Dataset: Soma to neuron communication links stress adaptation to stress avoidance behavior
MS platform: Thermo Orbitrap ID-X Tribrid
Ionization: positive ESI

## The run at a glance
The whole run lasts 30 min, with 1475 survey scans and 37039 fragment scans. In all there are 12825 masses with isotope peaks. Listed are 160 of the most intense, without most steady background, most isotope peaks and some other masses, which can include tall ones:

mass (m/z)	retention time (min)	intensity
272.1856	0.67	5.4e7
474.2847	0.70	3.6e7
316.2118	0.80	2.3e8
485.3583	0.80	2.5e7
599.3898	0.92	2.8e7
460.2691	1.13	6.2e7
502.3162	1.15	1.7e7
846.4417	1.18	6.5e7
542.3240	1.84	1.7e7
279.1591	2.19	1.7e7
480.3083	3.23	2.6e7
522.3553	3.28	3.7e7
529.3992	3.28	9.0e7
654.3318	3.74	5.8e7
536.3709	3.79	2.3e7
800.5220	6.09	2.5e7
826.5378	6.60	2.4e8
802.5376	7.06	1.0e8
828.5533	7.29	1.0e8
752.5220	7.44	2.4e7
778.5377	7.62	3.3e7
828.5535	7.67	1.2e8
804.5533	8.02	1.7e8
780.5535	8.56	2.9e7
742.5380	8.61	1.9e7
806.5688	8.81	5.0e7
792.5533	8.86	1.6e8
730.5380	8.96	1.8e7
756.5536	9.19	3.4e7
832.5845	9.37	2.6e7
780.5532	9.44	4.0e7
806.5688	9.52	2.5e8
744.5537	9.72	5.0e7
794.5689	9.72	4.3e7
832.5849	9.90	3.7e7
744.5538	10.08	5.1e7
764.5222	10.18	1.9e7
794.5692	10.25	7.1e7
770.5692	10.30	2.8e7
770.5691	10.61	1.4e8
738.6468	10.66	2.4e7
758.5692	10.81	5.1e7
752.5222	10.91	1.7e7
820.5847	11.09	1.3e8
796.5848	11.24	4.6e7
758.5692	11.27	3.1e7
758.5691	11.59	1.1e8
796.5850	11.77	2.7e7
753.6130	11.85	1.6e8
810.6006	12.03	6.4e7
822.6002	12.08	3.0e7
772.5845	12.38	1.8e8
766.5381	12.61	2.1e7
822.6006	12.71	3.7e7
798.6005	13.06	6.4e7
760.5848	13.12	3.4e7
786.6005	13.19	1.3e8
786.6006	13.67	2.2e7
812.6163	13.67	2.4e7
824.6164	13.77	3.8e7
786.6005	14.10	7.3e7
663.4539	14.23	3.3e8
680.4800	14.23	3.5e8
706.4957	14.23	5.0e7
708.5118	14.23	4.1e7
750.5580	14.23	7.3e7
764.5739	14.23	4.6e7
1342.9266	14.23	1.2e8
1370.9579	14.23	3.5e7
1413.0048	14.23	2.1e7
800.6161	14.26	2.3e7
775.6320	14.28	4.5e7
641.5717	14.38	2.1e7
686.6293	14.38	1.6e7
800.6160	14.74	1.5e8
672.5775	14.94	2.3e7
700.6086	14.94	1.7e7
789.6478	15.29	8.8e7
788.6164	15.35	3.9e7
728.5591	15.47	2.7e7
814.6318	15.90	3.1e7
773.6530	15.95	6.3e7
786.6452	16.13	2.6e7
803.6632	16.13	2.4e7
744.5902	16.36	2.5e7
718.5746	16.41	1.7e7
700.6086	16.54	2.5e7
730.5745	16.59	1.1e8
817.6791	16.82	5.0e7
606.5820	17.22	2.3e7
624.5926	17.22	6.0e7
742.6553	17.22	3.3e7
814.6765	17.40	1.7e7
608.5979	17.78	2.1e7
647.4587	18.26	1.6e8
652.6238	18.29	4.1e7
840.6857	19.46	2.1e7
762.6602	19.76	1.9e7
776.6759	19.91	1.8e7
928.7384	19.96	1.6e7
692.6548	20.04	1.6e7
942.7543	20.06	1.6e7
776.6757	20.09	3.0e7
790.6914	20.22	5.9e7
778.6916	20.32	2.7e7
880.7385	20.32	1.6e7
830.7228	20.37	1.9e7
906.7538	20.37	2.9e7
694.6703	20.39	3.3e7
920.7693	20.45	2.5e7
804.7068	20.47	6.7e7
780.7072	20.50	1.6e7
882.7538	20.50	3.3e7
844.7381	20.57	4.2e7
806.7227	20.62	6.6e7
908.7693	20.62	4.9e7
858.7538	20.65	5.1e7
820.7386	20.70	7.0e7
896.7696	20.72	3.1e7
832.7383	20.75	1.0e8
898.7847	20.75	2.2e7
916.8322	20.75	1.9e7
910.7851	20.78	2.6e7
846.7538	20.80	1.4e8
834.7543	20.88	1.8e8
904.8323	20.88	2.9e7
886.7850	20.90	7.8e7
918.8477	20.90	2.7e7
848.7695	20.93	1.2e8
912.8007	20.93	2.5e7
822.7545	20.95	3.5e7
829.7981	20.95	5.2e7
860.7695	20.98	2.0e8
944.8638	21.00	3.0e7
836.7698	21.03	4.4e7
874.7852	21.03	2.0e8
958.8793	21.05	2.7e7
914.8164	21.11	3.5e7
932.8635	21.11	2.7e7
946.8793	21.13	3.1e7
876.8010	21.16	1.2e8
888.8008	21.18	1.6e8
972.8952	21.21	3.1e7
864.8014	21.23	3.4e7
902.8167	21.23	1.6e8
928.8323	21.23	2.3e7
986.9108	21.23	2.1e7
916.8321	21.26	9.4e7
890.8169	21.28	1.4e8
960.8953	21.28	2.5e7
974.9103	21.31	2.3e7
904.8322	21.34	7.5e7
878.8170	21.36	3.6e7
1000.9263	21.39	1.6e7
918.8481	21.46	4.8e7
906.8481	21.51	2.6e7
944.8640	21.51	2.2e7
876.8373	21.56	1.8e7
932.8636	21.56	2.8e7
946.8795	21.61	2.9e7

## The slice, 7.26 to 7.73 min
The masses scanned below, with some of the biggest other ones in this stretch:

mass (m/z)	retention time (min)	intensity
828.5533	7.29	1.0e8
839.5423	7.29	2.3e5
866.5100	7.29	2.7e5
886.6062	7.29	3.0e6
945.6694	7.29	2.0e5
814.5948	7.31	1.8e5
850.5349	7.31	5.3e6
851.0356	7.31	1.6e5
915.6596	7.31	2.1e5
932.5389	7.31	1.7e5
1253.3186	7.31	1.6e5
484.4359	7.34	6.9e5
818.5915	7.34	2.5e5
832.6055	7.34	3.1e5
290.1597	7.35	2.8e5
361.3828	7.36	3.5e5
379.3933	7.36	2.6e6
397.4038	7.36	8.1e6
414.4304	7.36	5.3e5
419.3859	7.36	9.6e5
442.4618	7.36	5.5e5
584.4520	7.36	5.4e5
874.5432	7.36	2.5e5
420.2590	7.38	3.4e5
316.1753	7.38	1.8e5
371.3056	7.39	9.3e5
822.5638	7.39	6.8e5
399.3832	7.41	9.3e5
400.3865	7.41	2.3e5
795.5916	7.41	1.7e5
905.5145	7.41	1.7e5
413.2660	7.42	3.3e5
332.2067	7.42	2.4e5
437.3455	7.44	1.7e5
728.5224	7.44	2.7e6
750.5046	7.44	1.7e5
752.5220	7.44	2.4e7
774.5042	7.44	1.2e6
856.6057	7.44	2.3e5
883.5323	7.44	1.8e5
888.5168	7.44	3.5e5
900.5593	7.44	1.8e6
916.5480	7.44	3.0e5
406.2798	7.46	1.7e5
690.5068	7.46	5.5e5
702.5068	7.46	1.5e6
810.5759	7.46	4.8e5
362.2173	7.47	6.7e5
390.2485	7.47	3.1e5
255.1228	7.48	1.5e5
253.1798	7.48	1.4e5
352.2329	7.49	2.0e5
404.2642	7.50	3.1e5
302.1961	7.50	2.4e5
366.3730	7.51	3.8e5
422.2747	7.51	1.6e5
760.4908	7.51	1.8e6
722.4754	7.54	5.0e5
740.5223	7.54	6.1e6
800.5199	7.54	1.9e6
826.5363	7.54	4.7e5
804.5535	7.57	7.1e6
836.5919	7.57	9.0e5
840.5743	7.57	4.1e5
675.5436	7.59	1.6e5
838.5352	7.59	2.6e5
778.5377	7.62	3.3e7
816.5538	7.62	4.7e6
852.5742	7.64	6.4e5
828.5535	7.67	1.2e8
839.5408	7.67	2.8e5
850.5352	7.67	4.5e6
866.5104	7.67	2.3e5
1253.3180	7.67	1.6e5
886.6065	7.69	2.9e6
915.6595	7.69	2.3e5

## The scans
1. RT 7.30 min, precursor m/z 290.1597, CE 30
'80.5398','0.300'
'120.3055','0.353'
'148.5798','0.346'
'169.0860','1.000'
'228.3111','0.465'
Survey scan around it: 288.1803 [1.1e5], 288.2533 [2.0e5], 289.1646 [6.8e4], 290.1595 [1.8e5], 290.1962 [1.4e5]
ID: Composition C13H24NO6+; not identified further. This scan alone may not settle the call. Much of the strong signal is not assigned to this ion.

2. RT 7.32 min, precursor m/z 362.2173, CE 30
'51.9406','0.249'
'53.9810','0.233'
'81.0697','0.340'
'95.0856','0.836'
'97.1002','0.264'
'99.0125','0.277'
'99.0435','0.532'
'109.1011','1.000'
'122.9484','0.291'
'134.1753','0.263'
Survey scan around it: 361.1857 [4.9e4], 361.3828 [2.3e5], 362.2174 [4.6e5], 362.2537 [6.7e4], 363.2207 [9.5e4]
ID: Ion formula probably C17H32NO7+. This scan alone may not settle the call. (p = 0.73).
Peak assignments: 81.0697 C6H9+; 95.0856 C7H11+; 97.1002 C7H13+; 99.0435 C5H7O2+; 109.1011 C8H13+

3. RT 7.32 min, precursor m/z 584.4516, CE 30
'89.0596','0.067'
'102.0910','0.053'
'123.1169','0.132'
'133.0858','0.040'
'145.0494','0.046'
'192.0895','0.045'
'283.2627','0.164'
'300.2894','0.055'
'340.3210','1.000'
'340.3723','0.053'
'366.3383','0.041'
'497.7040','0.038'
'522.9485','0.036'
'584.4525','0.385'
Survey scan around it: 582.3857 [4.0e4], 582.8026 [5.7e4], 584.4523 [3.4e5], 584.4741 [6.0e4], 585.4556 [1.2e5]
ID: Composition C33H62NO7+; not identified further. (p = 0.99). Likely class: Fatty Acyls.
Peak assignments: 102.0910 C5H12NO+; 123.1169 C9H15+; 145.0494 C6H9O4+; 283.2627 C18H35O2+; 300.2894 C18H38NO2+; 340.3210 C21H42NO2+; 584.4525 C33H62NO7+ (precursor)

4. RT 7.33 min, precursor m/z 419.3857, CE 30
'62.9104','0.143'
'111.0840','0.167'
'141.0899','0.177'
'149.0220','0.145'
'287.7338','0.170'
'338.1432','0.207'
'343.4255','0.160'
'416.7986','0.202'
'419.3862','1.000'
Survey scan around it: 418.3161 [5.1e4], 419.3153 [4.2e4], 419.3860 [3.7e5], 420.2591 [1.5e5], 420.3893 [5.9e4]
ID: Composition C26H52NaO2+; not identified further. This ion alone may not settle the call. Much of the strong signal is not assigned to this ion.

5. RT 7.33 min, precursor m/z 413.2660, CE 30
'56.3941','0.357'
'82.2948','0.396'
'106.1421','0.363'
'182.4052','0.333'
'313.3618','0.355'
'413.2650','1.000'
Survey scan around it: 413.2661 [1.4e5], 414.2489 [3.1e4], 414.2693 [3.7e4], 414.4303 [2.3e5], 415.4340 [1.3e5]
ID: Ion formula probably C24H38NaO4+. This scan alone may not settle the call. Much of the strong signal is not assigned to this ion.

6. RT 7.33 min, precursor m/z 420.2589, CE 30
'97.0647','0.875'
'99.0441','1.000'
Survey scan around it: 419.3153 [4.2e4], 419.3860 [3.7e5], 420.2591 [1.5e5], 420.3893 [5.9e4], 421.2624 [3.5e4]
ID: Ion formula probably C20H38NO8+. This scan alone may not settle the call. (p = 0.87).
Peak assignments: 97.0647 C6H9O+; 99.0441 C5H7O2+

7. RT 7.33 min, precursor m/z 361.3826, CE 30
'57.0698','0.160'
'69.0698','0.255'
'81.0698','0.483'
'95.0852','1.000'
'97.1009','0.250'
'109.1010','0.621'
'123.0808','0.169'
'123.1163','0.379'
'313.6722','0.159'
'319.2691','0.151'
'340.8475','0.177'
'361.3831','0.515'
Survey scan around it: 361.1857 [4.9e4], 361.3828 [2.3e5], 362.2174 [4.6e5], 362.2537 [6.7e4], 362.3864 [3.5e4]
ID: Composition C26H49+; not identified further. (p = 0.92).
Peak assignments: 57.0698 C4H9+; 69.0698 C5H9+; 81.0698 C6H9+; 95.0852 C7H11+; 97.1009 C7H13+; 109.1010 C8H13+; 123.1163 C9H15+; 361.3831 C26H49+ (precursor)

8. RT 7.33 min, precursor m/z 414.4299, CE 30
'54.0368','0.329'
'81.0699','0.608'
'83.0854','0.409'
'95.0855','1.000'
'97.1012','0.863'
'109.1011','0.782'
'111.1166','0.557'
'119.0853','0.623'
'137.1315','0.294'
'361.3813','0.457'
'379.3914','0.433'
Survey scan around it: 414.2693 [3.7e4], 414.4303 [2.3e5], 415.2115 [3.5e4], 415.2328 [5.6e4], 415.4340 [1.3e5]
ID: Comes out with scan 4, and the two masses fit one molecule, C26H52O2, as [M+Na]+ there and [M+NH4]+ here. The ion is then C26H56NO2+.
Peak assignments: 81.0699 C6H9+; 83.0854 C6H11+; 95.0855 C7H11+; 97.1012 C7H13+; 109.1011 C8H13+; 111.1166 C8H15+; 137.1315 C10H17+; 361.3813 C26H49+ (loss of 2 H2O + NH3)

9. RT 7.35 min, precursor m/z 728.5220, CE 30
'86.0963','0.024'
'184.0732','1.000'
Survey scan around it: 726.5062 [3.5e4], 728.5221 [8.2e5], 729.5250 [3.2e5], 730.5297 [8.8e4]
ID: PC 32:3, C40H74NO8P, [M+H]+; phosphatidylcholine by its class-specific fragments.
Peak assignments: 184.0732 C5H15NO4P+

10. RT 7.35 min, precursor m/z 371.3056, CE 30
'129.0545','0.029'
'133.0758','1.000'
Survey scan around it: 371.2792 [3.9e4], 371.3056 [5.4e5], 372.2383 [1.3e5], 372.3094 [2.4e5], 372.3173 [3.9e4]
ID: Ion formula probably C24H39N2O+. (p = 0.85).
Peak assignments: 133.0758 C8H9N2+

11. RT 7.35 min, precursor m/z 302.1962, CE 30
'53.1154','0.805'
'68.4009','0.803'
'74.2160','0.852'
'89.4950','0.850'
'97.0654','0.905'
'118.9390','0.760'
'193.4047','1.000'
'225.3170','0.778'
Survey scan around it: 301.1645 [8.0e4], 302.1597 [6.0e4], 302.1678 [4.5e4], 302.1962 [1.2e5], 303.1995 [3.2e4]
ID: Ion formula probably C15H28NO5+. This scan alone may not settle the call. Much of the strong signal is not assigned to this ion.

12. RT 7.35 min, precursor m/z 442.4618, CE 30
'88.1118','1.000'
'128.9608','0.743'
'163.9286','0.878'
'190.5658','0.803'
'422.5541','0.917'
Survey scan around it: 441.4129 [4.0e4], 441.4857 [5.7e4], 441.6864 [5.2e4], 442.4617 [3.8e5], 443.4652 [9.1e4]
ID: Ion formula probably C28H60NO2+. Much of the strong signal is not assigned to this ion.

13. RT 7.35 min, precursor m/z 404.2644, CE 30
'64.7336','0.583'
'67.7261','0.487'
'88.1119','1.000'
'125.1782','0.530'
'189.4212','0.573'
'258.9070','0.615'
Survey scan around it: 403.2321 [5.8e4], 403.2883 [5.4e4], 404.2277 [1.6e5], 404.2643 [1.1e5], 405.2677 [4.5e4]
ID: Ion formula probably C20H38NO7+. This ion alone may not settle the call. Much of the strong signal is not assigned to this ion. The spectrum may be mixed.

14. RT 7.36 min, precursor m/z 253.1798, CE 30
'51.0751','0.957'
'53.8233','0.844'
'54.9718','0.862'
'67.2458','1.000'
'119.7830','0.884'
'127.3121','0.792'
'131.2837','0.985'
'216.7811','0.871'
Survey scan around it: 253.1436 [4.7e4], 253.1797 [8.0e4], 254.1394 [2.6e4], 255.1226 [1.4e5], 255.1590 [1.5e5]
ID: Ion formula probably C15H25O3+. This scan alone may not settle the call. Much of the strong signal is not assigned to this ion.

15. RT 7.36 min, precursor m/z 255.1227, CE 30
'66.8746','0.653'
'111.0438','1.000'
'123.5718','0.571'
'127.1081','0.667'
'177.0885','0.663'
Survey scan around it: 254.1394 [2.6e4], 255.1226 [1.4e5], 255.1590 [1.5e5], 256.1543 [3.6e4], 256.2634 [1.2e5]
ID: Ion formula probably C13H19O5+. This ion alone may not settle the call. Much of the strong signal is not assigned to this ion. The spectrum may be mixed.

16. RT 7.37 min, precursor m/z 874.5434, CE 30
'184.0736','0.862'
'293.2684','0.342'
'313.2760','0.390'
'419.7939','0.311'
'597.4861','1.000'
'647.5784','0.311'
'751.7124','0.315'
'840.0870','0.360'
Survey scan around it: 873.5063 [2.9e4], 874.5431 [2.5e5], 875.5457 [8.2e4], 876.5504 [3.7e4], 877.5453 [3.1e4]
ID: The ion is best explained as C45H81NO13P+.
Peak assignments: 184.0736 C5H15NO4P+; 313.2760 C22H35N+•

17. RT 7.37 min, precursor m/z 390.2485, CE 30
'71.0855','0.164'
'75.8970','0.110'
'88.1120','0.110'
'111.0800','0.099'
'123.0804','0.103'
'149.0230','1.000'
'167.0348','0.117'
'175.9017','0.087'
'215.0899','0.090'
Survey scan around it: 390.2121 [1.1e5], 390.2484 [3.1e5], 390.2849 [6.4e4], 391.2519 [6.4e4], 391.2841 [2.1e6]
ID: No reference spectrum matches. No formula scored well. Fragments with one fitting formula: 123.0804 C8H11O+, 111.0800 C7H11O+, 88.1120 C5H14N+, 71.0855 C5H11+.

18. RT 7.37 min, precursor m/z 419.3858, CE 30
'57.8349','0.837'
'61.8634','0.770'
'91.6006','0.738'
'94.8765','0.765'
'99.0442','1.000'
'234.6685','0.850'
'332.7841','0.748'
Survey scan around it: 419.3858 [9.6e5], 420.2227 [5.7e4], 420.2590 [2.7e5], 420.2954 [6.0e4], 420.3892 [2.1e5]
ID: Composition C26H52NaO2+; not identified further. This ion alone may not settle the call. Much of the strong signal is not assigned to this ion.

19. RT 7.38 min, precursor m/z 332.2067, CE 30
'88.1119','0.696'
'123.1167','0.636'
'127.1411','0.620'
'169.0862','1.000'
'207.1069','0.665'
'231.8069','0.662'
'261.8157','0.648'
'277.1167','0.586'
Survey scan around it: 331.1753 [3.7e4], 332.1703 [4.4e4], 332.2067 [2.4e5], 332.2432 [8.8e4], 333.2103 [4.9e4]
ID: Ion formula probably C16H30NO6+. This scan alone may not settle the call.

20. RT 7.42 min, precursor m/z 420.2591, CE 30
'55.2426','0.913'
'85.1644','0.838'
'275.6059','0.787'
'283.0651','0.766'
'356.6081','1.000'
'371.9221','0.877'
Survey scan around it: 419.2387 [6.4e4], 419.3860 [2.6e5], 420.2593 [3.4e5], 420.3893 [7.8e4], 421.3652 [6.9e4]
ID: Ion formula probably C20H38NO8+. This scan alone may not settle the call. Much of the strong signal is not assigned to this ion.

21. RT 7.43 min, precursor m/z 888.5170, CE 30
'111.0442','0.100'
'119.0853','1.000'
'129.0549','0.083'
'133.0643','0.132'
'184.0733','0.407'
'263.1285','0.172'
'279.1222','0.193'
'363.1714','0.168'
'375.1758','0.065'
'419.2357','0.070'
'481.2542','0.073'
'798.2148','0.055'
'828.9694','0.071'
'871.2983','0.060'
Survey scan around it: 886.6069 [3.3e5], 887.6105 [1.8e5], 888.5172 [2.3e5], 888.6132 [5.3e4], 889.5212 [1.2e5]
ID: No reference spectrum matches. No formula scored well. Fragments with one fitting formula: 133.0643 C9H9O+, 129.0549 C6H9O3+, 119.0853 C9H11+, 111.0442 C6H7O2+.

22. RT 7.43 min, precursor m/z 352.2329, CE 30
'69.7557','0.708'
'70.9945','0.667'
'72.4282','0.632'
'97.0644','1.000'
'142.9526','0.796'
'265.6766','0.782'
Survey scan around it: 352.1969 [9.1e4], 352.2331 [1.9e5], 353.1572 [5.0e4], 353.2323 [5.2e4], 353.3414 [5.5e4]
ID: Composition C16H34NO7+; not identified further. This ion alone may not settle the call. Much of the strong signal is not assigned to this ion.

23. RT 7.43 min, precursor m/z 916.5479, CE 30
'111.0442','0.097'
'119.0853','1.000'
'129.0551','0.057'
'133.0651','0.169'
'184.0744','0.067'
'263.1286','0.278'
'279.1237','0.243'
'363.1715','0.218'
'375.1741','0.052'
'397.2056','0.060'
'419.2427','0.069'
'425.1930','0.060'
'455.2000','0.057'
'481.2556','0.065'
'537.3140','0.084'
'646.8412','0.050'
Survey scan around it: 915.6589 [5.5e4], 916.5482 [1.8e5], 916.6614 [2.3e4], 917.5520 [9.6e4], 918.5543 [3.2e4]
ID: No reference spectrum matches. No formula scored well. Fragments with one fitting formula: 119.0853 C9H11+, 111.0442 C6H7O2+.

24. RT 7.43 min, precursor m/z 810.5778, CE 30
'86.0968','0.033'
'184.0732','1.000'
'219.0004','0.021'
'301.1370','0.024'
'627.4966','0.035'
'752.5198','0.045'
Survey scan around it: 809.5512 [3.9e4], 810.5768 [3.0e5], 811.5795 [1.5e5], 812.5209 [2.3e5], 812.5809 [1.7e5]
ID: Ion formula probably C42H83NO11P+. What was isolated is the M+2 isotope of that ion. (p = 0.52)

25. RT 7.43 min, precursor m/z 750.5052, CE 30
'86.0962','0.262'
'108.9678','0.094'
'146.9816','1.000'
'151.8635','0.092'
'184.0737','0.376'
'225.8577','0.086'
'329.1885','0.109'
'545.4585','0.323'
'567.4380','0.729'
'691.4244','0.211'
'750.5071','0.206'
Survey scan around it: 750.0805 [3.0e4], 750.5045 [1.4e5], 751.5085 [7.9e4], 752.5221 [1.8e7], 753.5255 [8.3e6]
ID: Comes out with scan 9, and the two masses fit one molecule, C40H74NO8P, as [M+H]+ there and [M+Na]+ here. So this ion is probably C40H74NNaO8P+.
Peak assignments: 86.0962 C5H12N+; 108.9678 CH2O4P+; 146.9816 C2H5NaO4P+; 329.1885 C24H25O+; 545.4585 C38H59NO+•; 750.5071 C40H74NNaO8P+ (precursor)

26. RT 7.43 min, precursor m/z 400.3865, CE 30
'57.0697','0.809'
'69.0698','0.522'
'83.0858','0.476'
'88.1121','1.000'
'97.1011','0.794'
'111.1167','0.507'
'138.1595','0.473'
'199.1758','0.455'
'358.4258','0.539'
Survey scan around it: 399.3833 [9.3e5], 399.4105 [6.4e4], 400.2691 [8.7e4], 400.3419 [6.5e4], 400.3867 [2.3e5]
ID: Ion C25H51O3+, likely [M+H]+ of C25H50O3; structure open. What was isolated is the M+1 isotope of that ion. (p = 0.90) The spectrum may be mixed.

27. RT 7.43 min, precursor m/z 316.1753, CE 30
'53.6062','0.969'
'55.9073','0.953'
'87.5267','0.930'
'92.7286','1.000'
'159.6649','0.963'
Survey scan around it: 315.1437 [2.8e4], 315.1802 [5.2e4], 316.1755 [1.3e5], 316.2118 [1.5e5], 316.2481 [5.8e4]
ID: Ion formula probably C15H26NO6+. This scan alone may not settle the call. Much of the strong signal is not assigned to this ion. The spectrum may be mixed.

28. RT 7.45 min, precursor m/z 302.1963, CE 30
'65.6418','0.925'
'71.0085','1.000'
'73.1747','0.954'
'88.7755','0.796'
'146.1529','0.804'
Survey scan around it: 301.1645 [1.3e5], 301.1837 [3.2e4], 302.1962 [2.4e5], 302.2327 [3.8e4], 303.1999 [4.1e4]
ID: Ion formula probably C15H28NO5+. This scan alone may not settle the call. Much of the strong signal is not assigned to this ion.

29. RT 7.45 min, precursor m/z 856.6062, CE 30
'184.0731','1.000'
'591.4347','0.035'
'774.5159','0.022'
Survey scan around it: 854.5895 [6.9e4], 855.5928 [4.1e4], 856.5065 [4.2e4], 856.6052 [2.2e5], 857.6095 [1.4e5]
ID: A weak lead: PS 41:3, C47H86NO10P, [M+H]+. This scan alone may not settle the call. (p = 0.67).
Peak assignments: 184.0731 C5H15NO4P+

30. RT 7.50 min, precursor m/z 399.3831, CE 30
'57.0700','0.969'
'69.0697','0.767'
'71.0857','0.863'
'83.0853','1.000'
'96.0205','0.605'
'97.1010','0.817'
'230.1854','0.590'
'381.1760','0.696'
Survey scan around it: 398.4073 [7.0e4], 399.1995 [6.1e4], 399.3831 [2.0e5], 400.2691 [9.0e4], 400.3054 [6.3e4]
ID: Ion C25H51O3+, likely [M+H]+ of C25H50O3; structure open. (p = 0.90).
Peak assignments: 57.0700 C4H9+; 69.0697 C5H9+; 71.0857 C5H11+; 83.0853 C6H11+; 97.1010 C7H13+

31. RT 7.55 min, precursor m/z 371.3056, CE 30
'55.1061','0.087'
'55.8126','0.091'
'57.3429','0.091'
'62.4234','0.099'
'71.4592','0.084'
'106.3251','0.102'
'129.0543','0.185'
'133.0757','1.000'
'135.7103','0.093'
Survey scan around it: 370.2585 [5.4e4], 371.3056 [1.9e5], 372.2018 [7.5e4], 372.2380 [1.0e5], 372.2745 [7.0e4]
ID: Ion C24H39N2O+, likely [M+H]+ of C24H38N2O; structure open. (p = 0.91).
Peak assignments: 133.0757 C8H9N2+

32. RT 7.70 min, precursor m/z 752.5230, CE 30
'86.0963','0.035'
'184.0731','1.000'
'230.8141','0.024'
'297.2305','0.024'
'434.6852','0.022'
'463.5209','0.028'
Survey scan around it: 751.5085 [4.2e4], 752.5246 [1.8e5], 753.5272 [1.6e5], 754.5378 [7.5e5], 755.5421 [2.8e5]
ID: Fragments are those of a phosphatidylcholine. Mass fits PC 34:5, C42H74NO8P, as [M+H]+. Only the total of carbons and double bonds is known.
Peak assignments: 184.0731 C5H15NO4P+

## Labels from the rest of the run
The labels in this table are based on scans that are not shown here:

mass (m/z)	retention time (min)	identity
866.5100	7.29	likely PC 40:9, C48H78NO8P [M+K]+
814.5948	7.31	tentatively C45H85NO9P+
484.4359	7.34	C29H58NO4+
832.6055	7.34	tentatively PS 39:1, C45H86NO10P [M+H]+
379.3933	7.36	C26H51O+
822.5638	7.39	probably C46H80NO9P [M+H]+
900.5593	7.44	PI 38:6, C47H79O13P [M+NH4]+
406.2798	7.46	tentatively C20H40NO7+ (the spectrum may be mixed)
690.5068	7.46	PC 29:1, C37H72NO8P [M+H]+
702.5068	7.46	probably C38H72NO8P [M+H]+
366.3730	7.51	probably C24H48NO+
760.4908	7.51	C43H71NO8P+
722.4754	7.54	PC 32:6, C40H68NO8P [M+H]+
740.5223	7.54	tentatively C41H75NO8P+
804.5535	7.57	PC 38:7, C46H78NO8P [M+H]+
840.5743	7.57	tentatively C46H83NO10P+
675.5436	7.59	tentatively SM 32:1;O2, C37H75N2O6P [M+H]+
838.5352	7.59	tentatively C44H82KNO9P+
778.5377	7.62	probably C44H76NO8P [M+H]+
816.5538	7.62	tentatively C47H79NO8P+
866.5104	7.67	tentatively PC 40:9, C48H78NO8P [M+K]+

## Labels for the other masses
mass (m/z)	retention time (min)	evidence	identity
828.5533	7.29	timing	probably [M+H]+ of the molecule that gives 866.5100 (likely PC 40:9)
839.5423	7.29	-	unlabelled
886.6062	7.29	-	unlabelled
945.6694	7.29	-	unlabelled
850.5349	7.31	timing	probably [M+Na]+ of the molecule that gives 866.5100 (likely PC 40:9)
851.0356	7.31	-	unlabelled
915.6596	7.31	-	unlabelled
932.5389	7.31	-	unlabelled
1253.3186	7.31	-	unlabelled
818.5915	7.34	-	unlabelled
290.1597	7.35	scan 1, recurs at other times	probably C13H24NO6+ (the spectrum may be mixed) (perhaps background, or a peak's tail)
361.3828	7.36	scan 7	C26H49+
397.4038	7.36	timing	probably [M+H]+ of the molecule that gives 419.3859 (C26H52O2)
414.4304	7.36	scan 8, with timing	probably [M+NH4]+ of the molecule that gives 419.3859 (C26H52O2)
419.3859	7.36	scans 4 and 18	probably C26H52NaO2+ (the spectrum may be mixed), which with 397.4038 and 414.4304 fits [M+Na]+ of C26H52O2
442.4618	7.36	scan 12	tentatively C28H60NO2+ (the spectrum may be mixed)
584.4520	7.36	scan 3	C33H62NO7+
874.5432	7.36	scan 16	C45H81NO13P+
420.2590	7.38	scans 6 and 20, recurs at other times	tentatively C20H38NO8+ (perhaps background, or a peak's tail)
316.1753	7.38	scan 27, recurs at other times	tentatively C15H26NO6+ (the spectrum may be mixed) (perhaps background, or a peak's tail)
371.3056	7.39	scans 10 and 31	probably C24H38N2O [M+H]+
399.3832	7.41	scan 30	probably C25H50O3 [M+H]+
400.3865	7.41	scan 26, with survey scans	probably an isotope peak of 399.3832
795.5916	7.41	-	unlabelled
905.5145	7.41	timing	probably [M+Na]+ of the molecule that gives 900.5593 (PI 38:6)
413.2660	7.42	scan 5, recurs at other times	tentatively C24H38NaO4+ (the spectrum may be mixed) (perhaps background, or a peak's tail)
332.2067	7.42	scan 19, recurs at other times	tentatively C16H30NO6+ (perhaps background, or a peak's tail)
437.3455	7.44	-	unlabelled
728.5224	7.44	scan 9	PC 32:3, C40H74NO8P [M+H]+
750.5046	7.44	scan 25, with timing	probably [M+Na]+ of the molecule that gives 728.5224 (PC 32:3)
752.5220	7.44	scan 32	PC 34:5, C42H74NO8P [M+H]+
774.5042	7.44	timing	probably [M+Na]+ of the molecule that gives 752.5220 (PC 34:5)
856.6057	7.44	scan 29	tentatively PS 41:3, C47H86NO10P [M+H]+
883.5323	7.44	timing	probably [M+H]+ of the molecule that gives 900.5593 (PI 38:6)
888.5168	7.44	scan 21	unlabelled
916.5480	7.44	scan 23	unlabelled
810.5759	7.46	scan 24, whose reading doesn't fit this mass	unlabelled
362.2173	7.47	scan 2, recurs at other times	tentatively C17H32NO7+ (perhaps background, or a peak's tail)
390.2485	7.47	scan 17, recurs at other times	unlabelled (perhaps background, or a peak's tail)
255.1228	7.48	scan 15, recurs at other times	tentatively C13H19O5+ (the spectrum may be mixed) (perhaps background, or a peak's tail)
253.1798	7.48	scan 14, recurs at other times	tentatively C15H25O3+ (the spectrum may be mixed) (perhaps background, or a peak's tail)
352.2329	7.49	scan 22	probably C16H34NO7+ (the spectrum may be mixed)
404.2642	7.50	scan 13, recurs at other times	tentatively C20H38NO7+ (the spectrum may be mixed) (perhaps background, or a peak's tail)
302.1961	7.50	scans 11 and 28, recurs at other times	tentatively C15H28NO5+ (the spectrum may be mixed) (perhaps background, or a peak's tail)
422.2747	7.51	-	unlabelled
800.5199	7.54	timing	probably [M+Na]+ of the molecule that gives 778.5377 (C44H76NO8P)
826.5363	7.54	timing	probably [M+Na]+ of the molecule that gives 804.5535 (PC 38:7)
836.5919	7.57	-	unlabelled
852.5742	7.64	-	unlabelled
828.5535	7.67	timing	probably [M+H]+ of the molecule that gives 866.5104 (tentatively PC 40:9)
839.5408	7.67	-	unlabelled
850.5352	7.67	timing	probably [M+Na]+ of the molecule that gives 866.5104 (tentatively PC 40:9)
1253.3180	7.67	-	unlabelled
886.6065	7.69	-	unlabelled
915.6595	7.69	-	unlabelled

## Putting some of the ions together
- At 7.29 min, 3 masses probably come from one molecule, likely PC 40:9 (C48H78NO8P): 866.5100 [M+K]+, 828.5533 [M+H]+ and 850.5349 [M+Na]+.
- At 7.36 min, 3 masses probably come from one molecule, C26H52O2: 419.3859 [M+Na]+, 397.4038 [M+H]+ and 414.4304 [M+NH4]+.
- At 7.44 min, 2 masses probably come from one molecule, PC 34:5 (C42H74NO8P): 752.5220 [M+H]+ and 774.5042 [M+Na]+.
- At 7.44 min, 2 masses probably come from one molecule, PC 32:3 (C40H74NO8P): 728.5224 [M+H]+ and 750.5046 [M+Na]+.
- At 7.44 min, 3 masses probably come from one molecule, PI 38:6 (C47H79O13P): 900.5593 [M+NH4]+, 883.5323 [M+H]+ and 905.5145 [M+Na]+.
- At 7.57 min, 2 masses probably come from one molecule, PC 38:7 (C46H78NO8P): 804.5535 [M+H]+ and 826.5363 [M+Na]+.
- At 7.62 min, 2 masses probably come from one molecule, C44H76NO8P: 778.5377 [M+H]+ and 800.5199 [M+Na]+.
- At 7.67 min, 3 masses probably come from one molecule, tentatively PC 40:9 (C48H78NO8P): 866.5104 [M+K]+, 828.5535 [M+H]+ and 850.5352 [M+Na]+.